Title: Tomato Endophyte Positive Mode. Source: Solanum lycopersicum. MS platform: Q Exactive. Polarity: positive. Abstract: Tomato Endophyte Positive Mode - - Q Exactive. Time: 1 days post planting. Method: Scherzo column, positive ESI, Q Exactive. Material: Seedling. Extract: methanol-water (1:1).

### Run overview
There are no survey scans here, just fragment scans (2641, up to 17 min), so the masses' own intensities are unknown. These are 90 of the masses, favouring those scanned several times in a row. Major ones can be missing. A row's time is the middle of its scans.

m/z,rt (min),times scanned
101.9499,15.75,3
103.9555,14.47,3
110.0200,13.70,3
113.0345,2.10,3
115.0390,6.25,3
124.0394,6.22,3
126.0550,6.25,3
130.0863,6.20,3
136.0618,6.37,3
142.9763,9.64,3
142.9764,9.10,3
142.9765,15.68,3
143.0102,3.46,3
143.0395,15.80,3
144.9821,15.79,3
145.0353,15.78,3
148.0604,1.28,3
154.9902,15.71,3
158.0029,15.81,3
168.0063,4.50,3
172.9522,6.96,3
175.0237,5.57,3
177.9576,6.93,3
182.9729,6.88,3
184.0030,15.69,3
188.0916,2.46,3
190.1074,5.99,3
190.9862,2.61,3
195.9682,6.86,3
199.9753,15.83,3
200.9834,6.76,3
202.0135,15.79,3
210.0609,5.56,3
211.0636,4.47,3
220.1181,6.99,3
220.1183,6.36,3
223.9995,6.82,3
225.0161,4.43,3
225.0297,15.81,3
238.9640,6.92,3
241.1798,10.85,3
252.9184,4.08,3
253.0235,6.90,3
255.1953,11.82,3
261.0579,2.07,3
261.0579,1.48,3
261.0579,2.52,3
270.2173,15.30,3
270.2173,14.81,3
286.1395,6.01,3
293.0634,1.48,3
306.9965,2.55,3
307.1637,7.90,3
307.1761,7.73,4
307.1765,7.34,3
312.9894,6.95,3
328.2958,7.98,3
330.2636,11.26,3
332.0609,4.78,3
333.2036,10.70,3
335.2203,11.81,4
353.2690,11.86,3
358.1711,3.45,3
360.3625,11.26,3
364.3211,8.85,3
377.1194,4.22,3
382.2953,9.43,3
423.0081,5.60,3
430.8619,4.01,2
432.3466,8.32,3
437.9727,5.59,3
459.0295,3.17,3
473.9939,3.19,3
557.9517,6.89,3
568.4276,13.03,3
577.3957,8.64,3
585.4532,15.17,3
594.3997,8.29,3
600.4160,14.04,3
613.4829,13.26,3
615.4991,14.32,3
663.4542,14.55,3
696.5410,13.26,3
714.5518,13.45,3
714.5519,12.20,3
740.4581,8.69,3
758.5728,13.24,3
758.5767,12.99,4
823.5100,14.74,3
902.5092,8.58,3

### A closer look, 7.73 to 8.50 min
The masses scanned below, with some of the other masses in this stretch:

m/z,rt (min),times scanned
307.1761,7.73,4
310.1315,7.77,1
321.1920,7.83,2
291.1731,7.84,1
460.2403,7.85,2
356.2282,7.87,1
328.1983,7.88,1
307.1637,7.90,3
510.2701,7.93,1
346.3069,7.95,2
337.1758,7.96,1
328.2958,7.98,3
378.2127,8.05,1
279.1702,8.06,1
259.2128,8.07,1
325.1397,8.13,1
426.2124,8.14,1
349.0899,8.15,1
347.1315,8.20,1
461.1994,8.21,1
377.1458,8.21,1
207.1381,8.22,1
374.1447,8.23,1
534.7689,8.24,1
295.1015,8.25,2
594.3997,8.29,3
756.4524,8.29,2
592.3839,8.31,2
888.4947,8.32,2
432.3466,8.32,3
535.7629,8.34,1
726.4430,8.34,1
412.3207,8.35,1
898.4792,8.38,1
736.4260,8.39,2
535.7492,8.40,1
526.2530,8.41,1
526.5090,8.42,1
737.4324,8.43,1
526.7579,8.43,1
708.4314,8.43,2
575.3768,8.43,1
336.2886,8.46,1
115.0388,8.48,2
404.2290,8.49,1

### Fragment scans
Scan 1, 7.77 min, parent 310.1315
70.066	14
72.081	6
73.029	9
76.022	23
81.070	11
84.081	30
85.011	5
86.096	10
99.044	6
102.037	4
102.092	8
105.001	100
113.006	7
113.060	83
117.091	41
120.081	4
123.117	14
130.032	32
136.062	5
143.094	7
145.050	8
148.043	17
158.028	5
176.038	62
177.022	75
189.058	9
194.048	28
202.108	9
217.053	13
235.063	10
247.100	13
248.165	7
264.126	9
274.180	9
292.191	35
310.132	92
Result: Formula only (level 4): C12H23NO6S, [M+H]+.
Annotated peaks: 310.132 C12H24NO6S+ (precursor); 264.126 C11H22NO4S+; 247.100 C11H19O4S+; 235.063 C9H15O5S+; 217.053 C9H13O4S+; 202.108 C9H16NO4+; 194.048 C6H12NO4S+; 189.058 C8H13O3S+; 177.022 C6H9O4S+; 176.038 C6H10NO3S+; 158.028 C6H8NO2S+; 148.043 C5H10NO2S+; 145.050 C6H9O4+; 130.032 C5H8NOS+; 123.117 C9H15+; 120.081 C8H10N+; 117.091 C6H13O2+; 113.060 C6H9O2+; 113.006 C5H5OS+; 105.001 C3H5O2S+; 102.092 C5H12NO+; 102.037 C4H8NS+; 99.044 C5H7O2+; 86.096 C5H12N+; 85.011 C4H5S+; 84.081 C5H10N+; 81.070 C6H9+; 76.022 C2H6NS+; 73.029 C3H5O2+; 72.081 C4H10N+; 70.066 C4H8N+

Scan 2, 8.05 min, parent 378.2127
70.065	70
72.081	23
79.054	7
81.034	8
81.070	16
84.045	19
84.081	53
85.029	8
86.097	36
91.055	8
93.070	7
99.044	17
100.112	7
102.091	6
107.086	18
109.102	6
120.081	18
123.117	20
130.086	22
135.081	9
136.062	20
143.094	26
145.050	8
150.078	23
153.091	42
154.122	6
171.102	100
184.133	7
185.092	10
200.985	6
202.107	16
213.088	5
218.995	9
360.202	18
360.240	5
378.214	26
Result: Level 4: C17H32NO8+.
Annotated peaks: 378.214 C17H32NO8+ (precursor); 360.202 C17H30NO7+; 202.107 C9H16NO4+; 184.133 C10H18NO2+; 171.102 C9H15O3+; 154.122 C9H16NO+; 153.091 C9H13O2+; 145.050 C6H9O4+; 135.081 C9H11O+; 130.086 C6H12NO2+; 123.117 C9H15+; 120.081 C8H10N+; 109.102 C8H13+; 107.086 C8H11+; 102.091 C5H12NO+; 100.112 C6H14N+; 99.044 C5H7O2+; 93.070 C7H9+; 91.055 C7H7+; 86.097 C5H12N+; 85.029 C4H5O2+; 84.081 C5H10N+; 84.045 C4H6NO+; 81.070 C6H9+; 81.034 C5H5O+; 79.054 C6H7+; 72.081 C4H10N+; 70.065 C4H8N+

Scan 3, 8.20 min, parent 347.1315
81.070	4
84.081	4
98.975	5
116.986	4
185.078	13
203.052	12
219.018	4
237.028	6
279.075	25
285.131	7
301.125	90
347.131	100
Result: C13H24NaO9+; most likely C13H24O9 as [M+Na]+. No structure assigned. This scan alone may not settle the call. (p = 0.92).
Ranked candidates for C13H24O9 [M+Na]+: O=C(O)C(O)CCCCCOC1OC(CO)C(O)C(O)C1O (in silico): 0.10; other: 0.90
Annotated peaks: 347.131 C13H24NaO9+ (precursor); 301.125 C12H22NaO7+; 285.131 C12H22NaO6+; 203.052 C6H12NaO6+; 185.078 C7H14NaO4+; 81.070 C6H9+

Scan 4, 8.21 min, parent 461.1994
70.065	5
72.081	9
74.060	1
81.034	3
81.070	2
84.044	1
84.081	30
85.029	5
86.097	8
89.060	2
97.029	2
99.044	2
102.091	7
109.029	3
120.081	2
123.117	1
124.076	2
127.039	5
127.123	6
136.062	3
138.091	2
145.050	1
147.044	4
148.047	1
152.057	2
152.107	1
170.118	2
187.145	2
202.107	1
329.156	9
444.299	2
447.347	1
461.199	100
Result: Mass differences fit C5H8O4 to 329.156. Low-mass fragments fit 170.118 C9H16NO2+, 138.091 C8H12NO+, 136.062 C5H6N5+, 127.123 C7H15N2+, 127.039 C6H7O3+, 124.076 C7H10NO+, 120.081 C8H10N+, 109.029 C6H5O2+, 102.091 C5H12NO+, 99.044 C5H7O2+, 97.029 C5H5O2+, 89.060 C4H9O2+, 86.097 C5H12N+, 85.029 C4H5O2+, 84.081 C5H10N+, 84.044 C4H6NO+, 81.070 C6H9+, 81.034 C5H5O+, 72.081 C4H10N+, 70.065 C4H8N+. Often a marker: 86.097 (leucine or isoleucine immonium), 84.081 (lysine or pipecolate immonium), 70.065 (proline immonium); isomers are possible. Tentative formulas, best first: C17H29N6O9+, score 0.13. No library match.

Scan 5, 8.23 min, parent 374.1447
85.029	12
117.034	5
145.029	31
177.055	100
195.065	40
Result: Tentatively COc1cc(C=CC(=O)O)ccc1OC1OC(CO)C(O)C(O)C1O or a related isomer (C16H20O9, [M+NH4]+). (p = 0.61). Class: Organooxygen compounds.
Annotated peaks: 195.065 C10H11O4+; 177.055 C10H9O3+; 145.029 C9H5O2+; 117.034 C8H5O+; 85.029 C4H5O2+

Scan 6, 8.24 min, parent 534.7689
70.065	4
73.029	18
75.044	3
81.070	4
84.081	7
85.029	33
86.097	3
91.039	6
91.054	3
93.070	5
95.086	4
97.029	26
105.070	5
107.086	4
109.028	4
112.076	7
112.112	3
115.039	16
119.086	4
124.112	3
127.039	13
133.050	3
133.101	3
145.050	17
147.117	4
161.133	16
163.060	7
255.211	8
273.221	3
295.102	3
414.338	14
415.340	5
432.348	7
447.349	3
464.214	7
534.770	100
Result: Low-mass fragments fit 161.133 C12H17+, 147.117 C11H15+, 133.101 C10H13+, 127.039 C6H7O3+, 124.112 C8H14N+, 119.086 C9H11+, 115.039 C5H7O3+, 112.112 C7H14N+, 112.076 C6H10NO+, 109.028 C6H5O2+, 107.086 C8H11+, 105.070 C8H9+, 97.029 C5H5O2+, 95.086 C7H11+, 93.070 C7H9+, 91.054 C7H7+, 91.039 C3H7O3+, 86.097 C5H12N+, 85.029 C4H5O2+, 84.081 C5H10N+, 81.070 C6H9+, 75.044 C3H7O2+, 73.029 C3H5O2+, 70.065 C4H8N+. Often a marker: 84.081 (lysine or pipecolate immonium); isomers are possible. No confident formula. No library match.

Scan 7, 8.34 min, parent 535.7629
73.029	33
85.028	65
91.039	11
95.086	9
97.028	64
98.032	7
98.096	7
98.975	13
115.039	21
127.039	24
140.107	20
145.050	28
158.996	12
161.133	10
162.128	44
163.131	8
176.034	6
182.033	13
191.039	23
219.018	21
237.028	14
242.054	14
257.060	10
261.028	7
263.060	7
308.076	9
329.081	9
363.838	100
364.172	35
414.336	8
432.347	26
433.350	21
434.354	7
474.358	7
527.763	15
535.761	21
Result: Low-mass fragments fit 162.128 C11H16N+, 161.133 C12H17+, 140.107 C8H14NO+, 127.039 C6H7O3+, 115.039 C5H7O3+, 98.096 C6H12N+, 97.028 C5H5O2+, 95.086 C7H11+, 91.039 C3H7O3+, 85.028 C4H5O2+, 73.029 C3H5O2+. No confident formula. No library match.

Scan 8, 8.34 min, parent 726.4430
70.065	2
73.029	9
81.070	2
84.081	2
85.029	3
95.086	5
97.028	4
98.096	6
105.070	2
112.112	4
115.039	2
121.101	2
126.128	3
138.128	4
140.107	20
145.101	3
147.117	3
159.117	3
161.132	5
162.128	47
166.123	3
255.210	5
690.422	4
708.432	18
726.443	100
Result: C38H64NO12+; most likely C38H63NO12 as [M+H]+. No structure assigned. (p = 0.83). Class: Steroids and steroid derivatives.
Annotated peaks: 726.443 C38H64NO12+ (precursor); 708.432 C38H62NO11+; 690.422 C38H60NO10+; 255.210 C19H27+; 166.123 C10H16NO+; 162.128 C11H16N+; 161.132 C12H17+; 159.117 C12H15+; 147.117 C11H15+; 145.101 C11H13+; 140.107 C8H14NO+; 138.128 C9H16N+; 126.128 C8H16N+; 121.101 C9H13+; 115.039 C5H7O3+; 112.112 C7H14N+; 105.070 C8H9+; 98.096 C6H12N+; 97.028 C5H5O2+; 95.086 C7H11+; 85.029 C4H5O2+; 84.081 C5H10N+; 81.070 C6H9+; 73.029 C3H5O2+; 70.065 C4H8N+

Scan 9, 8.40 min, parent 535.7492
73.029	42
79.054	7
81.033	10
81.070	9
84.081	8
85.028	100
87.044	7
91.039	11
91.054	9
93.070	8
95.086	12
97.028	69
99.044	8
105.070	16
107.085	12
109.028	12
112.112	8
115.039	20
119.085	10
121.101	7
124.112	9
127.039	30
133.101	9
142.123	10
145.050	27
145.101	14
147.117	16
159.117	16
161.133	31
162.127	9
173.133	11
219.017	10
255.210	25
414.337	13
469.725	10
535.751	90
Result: Low-mass fragments fit 162.127 C11H16N+, 161.133 C12H17+, 159.117 C12H15+, 147.117 C11H15+, 145.101 C11H13+, 142.123 C8H16NO+, 133.101 C10H13+, 127.039 C6H7O3+, 124.112 C8H14N+, 121.101 C9H13+, 119.085 C9H11+, 115.039 C5H7O3+, 112.112 C7H14N+, 109.028 C6H5O2+, 107.085 C8H11+, 105.070 C8H9+, 97.028 C5H5O2+, 95.086 C7H11+, 93.070 C7H9+, 91.054 C7H7+, 91.039 C3H7O3+, 87.044 C4H7O2+, 85.028 C4H5O2+, 84.081 C5H10N+, 81.070 C6H9+, 81.033 C5H5O+, 79.054 C6H7+, 73.029 C3H5O2+. No confident formula. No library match.

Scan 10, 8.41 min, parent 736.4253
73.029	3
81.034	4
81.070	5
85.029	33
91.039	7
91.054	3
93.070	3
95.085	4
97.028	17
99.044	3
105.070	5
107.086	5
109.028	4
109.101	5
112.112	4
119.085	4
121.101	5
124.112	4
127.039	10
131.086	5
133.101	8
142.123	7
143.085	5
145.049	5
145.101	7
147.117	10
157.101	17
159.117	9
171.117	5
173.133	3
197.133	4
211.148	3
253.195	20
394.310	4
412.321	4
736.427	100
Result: Composition C39H62NO12+; not identified further. (p = 0.94). Class: Steroids and steroid derivatives.
Annotated peaks: 736.427 C39H62NO12+ (precursor); 412.321 C27H42NO2+; 394.310 C27H40NO+; 253.195 C19H25+; 211.148 C16H19+; 197.133 C15H17+; 173.133 C13H17+; 171.117 C13H15+; 159.117 C12H15+; 157.101 C12H13+; 147.117 C11H15+; 145.101 C11H13+; 145.049 C6H9O4+; 143.085 C11H11+; 142.123 C8H16NO+; 133.101 C10H13+; 131.086 C10H11+; 127.039 C6H7O3+; 124.112 C8H14N+; 121.101 C9H13+; 119.085 C9H11+; 112.112 C7H14N+; 109.101 C8H13+; 109.028 C6H5O2+; 107.086 C8H11+; 105.070 C8H9+; 99.044 C5H7O2+; 97.028 C5H5O2+; 95.085 C7H11+; 93.070 C7H9+; 91.054 C7H7+; 91.039 C3H7O3+; 85.029 C4H5O2+; 81.070 C6H9+; 81.034 C5H5O+; 73.029 C3H5O2+

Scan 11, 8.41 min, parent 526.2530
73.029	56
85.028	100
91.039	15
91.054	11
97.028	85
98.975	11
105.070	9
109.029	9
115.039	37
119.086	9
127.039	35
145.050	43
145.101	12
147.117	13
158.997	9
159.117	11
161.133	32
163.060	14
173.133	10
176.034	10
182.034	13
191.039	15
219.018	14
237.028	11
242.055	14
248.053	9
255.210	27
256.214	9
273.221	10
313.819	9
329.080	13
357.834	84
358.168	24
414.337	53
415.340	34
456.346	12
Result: Low-mass fragments fit 173.133 C13H17+, 161.133 C12H17+, 159.117 C12H15+, 147.117 C11H15+, 145.101 C11H13+, 127.039 C6H7O3+, 119.086 C9H11+, 115.039 C5H7O3+, 109.029 C6H5O2+, 105.070 C8H9+, 97.028 C5H5O2+, 91.054 C7H7+, 91.039 C3H7O3+, 85.028 C4H5O2+, 73.029 C3H5O2+. No confident formula. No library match.

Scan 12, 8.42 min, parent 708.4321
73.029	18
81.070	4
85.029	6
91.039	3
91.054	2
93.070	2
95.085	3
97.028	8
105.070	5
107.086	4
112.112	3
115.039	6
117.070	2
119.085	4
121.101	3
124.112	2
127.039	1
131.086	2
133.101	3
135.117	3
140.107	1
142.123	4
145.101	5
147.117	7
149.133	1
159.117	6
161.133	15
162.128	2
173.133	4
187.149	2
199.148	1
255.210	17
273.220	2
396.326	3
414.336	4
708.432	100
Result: C38H62NO11+; most likely C38H61NO11 as [M+H]+. No structure assigned. (p = 0.98). Class: Steroids and steroid derivatives.
Annotated peaks: 708.432 C38H62NO11+ (precursor); 414.336 C27H44NO2+; 396.326 C27H42NO+; 273.220 C19H29O+; 255.210 C19H27+; 199.148 C15H19+; 187.149 C14H19+; 173.133 C13H17+; 162.128 C11H16N+; 161.133 C12H17+; 159.117 C12H15+; 149.133 C11H17+; 147.117 C11H15+; 145.101 C11H13+; 142.123 C8H16NO+; 140.107 C8H14NO+; 135.117 C10H15+; 133.101 C10H13+; 131.086 C10H11+; 127.039 C6H7O3+; 124.112 C8H14N+; 121.101 C9H13+; 119.085 C9H11+; 117.070 C9H9+; 115.039 C5H7O3+; 112.112 C7H14N+; 107.086 C8H11+; 105.070 C8H9+; 97.028 C5H5O2+; 95.085 C7H11+; 93.070 C7H9+; 91.054 C7H7+; 91.039 C3H7O3+; 85.029 C4H5O2+; 81.070 C6H9+; 73.029 C3H5O2+

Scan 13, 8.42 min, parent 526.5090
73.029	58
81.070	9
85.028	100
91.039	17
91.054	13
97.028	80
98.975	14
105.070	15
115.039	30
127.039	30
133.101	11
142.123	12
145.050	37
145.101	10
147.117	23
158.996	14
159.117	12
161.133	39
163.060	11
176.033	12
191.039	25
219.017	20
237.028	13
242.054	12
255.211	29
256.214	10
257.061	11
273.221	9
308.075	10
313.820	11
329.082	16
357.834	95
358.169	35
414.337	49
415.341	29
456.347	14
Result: Low-mass fragments fit 161.133 C12H17+, 159.117 C12H15+, 147.117 C11H15+, 145.101 C11H13+, 142.123 C8H16NO+, 133.101 C10H13+, 127.039 C6H7O3+, 115.039 C5H7O3+, 105.070 C8H9+, 97.028 C5H5O2+, 91.054 C7H7+, 91.039 C3H7O3+, 85.028 C4H5O2+, 81.070 C6H9+, 73.029 C3H5O2+. No confident formula. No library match.

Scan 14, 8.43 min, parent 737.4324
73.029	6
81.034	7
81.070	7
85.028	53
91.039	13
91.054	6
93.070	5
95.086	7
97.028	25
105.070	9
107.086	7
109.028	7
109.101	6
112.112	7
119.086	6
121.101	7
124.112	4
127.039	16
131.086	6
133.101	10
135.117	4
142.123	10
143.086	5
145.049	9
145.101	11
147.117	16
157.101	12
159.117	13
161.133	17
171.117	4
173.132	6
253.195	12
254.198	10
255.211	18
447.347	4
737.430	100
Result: Tentative composition C39H62NO12+. The selected precursor is its M+1 isotope peak. (p = 0.67)

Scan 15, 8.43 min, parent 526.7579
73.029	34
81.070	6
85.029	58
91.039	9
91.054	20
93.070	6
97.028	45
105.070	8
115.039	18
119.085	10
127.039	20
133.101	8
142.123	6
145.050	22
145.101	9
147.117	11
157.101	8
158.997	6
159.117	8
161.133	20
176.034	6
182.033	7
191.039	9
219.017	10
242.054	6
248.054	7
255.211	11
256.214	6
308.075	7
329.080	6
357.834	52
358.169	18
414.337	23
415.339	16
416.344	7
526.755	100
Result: Low-mass fragments fit 161.133 C12H17+, 159.117 C12H15+, 157.101 C12H13+, 147.117 C11H15+, 145.101 C11H13+, 142.123 C8H16NO+, 133.101 C10H13+, 127.039 C6H7O3+, 119.085 C9H11+, 115.039 C5H7O3+, 105.070 C8H9+, 97.028 C5H5O2+, 93.070 C7H9+, 91.054 C7H7+, 91.039 C3H7O3+, 85.029 C4H5O2+, 81.070 C6H9+, 73.029 C3H5O2+. Often a marker: 91.054 (benzyl or tropylium); isomers are possible. No confident formula. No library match.

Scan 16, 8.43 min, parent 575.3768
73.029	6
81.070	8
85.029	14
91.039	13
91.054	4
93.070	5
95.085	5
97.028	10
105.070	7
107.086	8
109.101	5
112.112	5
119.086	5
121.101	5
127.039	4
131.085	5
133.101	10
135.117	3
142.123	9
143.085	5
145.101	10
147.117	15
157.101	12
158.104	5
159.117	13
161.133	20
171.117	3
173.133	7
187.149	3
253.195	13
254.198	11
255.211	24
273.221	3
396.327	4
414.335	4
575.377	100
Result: Low-mass fragments fit 173.133 C13H17+, 171.117 C13H15+, 161.133 C12H17+, 159.117 C12H15+, 157.101 C12H13+, 147.117 C11H15+, 145.101 C11H13+, 143.085 C11H11+, 142.123 C8H16NO+, 135.117 C10H15+, 133.101 C10H13+, 131.085 C10H11+, 121.101 C9H13+, 119.086 C9H11+, 112.112 C7H14N+, 109.101 C8H13+, 107.086 C8H11+, 105.070 C8H9+, 97.028 C5H5O2+, 95.085 C7H11+, 93.070 C7H9+, 91.054 C7H7+, 91.039 C3H7O3+, 85.029 C4H5O2+, 81.070 C6H9+, 73.029 C3H5O2+. Often a marker: 91.054 (benzyl or tropylium); isomers are possible. No confident formula. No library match.

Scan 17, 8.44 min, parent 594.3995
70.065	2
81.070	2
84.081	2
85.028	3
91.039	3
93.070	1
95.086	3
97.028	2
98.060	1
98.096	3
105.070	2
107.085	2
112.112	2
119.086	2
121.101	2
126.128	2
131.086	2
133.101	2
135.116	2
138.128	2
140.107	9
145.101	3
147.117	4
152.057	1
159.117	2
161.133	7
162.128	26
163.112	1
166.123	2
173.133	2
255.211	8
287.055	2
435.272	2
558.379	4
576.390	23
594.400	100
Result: Composition C33H56NO8+; not identified further. (p = 1.00). Class: Steroids and steroid derivatives.
Annotated peaks: 594.400 C33H56NO8+ (precursor); 576.390 C33H54NO7+; 558.379 C33H52NO6+; 435.272 C25H39O6+; 287.055 C15H11O6+; 255.211 C19H27+; 173.133 C13H17+; 166.123 C10H16NO+; 163.112 C11H15O+; 162.128 C11H16N+; 161.133 C12H17+; 159.117 C12H15+; 147.117 C11H15+; 145.101 C11H13+; 140.107 C8H14NO+; 138.128 C9H16N+; 135.116 C10H15+; 133.101 C10H13+; 131.086 C10H11+; 126.128 C8H16N+; 121.101 C9H13+; 119.086 C9H11+; 112.112 C7H14N+; 107.085 C8H11+; 105.070 C8H9+; 98.096 C6H12N+; 98.060 C5H8NO+; 97.028 C5H5O2+; 95.086 C7H11+; 93.070 C7H9+; 91.039 C3H7O3+; 85.028 C4H5O2+; 84.081 C5H10N+; 81.070 C6H9+; 70.065 C4H8N+

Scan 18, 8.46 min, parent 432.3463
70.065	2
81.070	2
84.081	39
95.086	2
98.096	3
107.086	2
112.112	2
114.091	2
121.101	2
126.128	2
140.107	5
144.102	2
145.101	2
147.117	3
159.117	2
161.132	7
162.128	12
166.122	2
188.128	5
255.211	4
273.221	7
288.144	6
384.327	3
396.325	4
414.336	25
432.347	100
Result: C27H46NO3+; most likely C27H45NO3 as [M+H]+. No structure assigned. (p = 0.98). Class: Steroids and steroid derivatives.
Ranked candidates for C27H45NO3 [M+H]+: CC1CNC2C(C)C3C(CC4C5CCC6CC(O)CCC6(C)C5CCC43C)OC2(O)C1: 0.10; CC1CCC2(NC1)OC1CC3C4CCC5CC(O)CCC5(C)C4CCC3(C)C1C2CO (in silico): 0.03; other: 0.87
Annotated peaks: 432.347 C27H46NO3+ (precursor); 414.336 C27H44NO2+; 396.325 C27H42NO+; 384.327 C26H42NO+; 273.221 C19H29O+; 255.211 C19H27+; 188.128 C9H18NO3+; 166.122 C10H16NO+; 162.128 C11H16N+; 161.132 C12H17+; 159.117 C12H15+; 147.117 C11H15+; 145.101 C11H13+; 144.102 C7H14NO2+; 140.107 C8H14NO+; 126.128 C8H16N+; 121.101 C9H13+; 114.091 C6H12NO+; 112.112 C7H14N+; 107.086 C8H11+; 98.096 C6H12N+; 95.086 C7H11+; 84.081 C5H10N+; 81.070 C6H9+; 70.065 C4H8N+

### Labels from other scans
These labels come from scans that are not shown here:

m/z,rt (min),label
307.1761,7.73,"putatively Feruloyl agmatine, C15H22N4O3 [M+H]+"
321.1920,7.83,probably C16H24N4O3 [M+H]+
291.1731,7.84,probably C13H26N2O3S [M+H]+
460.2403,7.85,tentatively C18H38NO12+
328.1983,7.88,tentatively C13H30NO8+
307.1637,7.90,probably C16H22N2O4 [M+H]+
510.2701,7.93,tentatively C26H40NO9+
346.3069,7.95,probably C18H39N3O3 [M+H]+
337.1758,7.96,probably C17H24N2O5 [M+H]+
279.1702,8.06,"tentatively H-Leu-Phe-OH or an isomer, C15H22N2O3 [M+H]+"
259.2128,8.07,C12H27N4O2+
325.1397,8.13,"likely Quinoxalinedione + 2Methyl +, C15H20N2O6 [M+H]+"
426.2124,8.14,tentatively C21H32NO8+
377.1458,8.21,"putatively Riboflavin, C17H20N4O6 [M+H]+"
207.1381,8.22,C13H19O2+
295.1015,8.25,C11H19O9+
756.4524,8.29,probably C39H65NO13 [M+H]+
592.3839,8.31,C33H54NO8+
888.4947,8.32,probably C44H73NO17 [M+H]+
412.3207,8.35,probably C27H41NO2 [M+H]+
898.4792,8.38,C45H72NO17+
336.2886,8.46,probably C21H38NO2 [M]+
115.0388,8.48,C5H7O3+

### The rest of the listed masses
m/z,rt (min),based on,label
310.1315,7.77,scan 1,probably C12H23NO6S [M+H]+
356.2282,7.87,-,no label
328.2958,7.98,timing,probably [M+H-H2O]+ of the molecule that gives 346.3069 (C18H39N3O3)
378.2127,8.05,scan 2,C17H32NO8+
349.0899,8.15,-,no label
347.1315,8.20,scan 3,probably C13H24O9 [M+Na]+
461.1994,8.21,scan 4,no label
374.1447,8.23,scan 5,"tentatively COc1cc(C=CC(=O)O)ccc1OC1OC(CO)C(O)C(O)C1O or an isomer, C16H20O9 [M+NH4]+"
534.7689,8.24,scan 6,no label
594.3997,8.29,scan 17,C33H56NO8+
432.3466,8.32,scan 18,probably C27H45NO3 [M+H]+
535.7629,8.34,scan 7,no label
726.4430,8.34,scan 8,probably C38H63NO12 [M+H]+
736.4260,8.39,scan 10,C39H62NO12+
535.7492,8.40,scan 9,no label
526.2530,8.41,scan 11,no label
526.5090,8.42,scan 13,no label
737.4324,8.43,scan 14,perhaps an isotope peak of C39H62NO12+
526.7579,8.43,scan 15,no label
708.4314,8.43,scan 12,probably C38H61NO11 [M+H]+
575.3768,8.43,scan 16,no label
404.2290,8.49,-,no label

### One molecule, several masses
- At 7.95 min, 2 masses probably come from one molecule, C18H39N3O3: 346.3069 [M+H]+ and 328.2958 [M+H-H2O]+.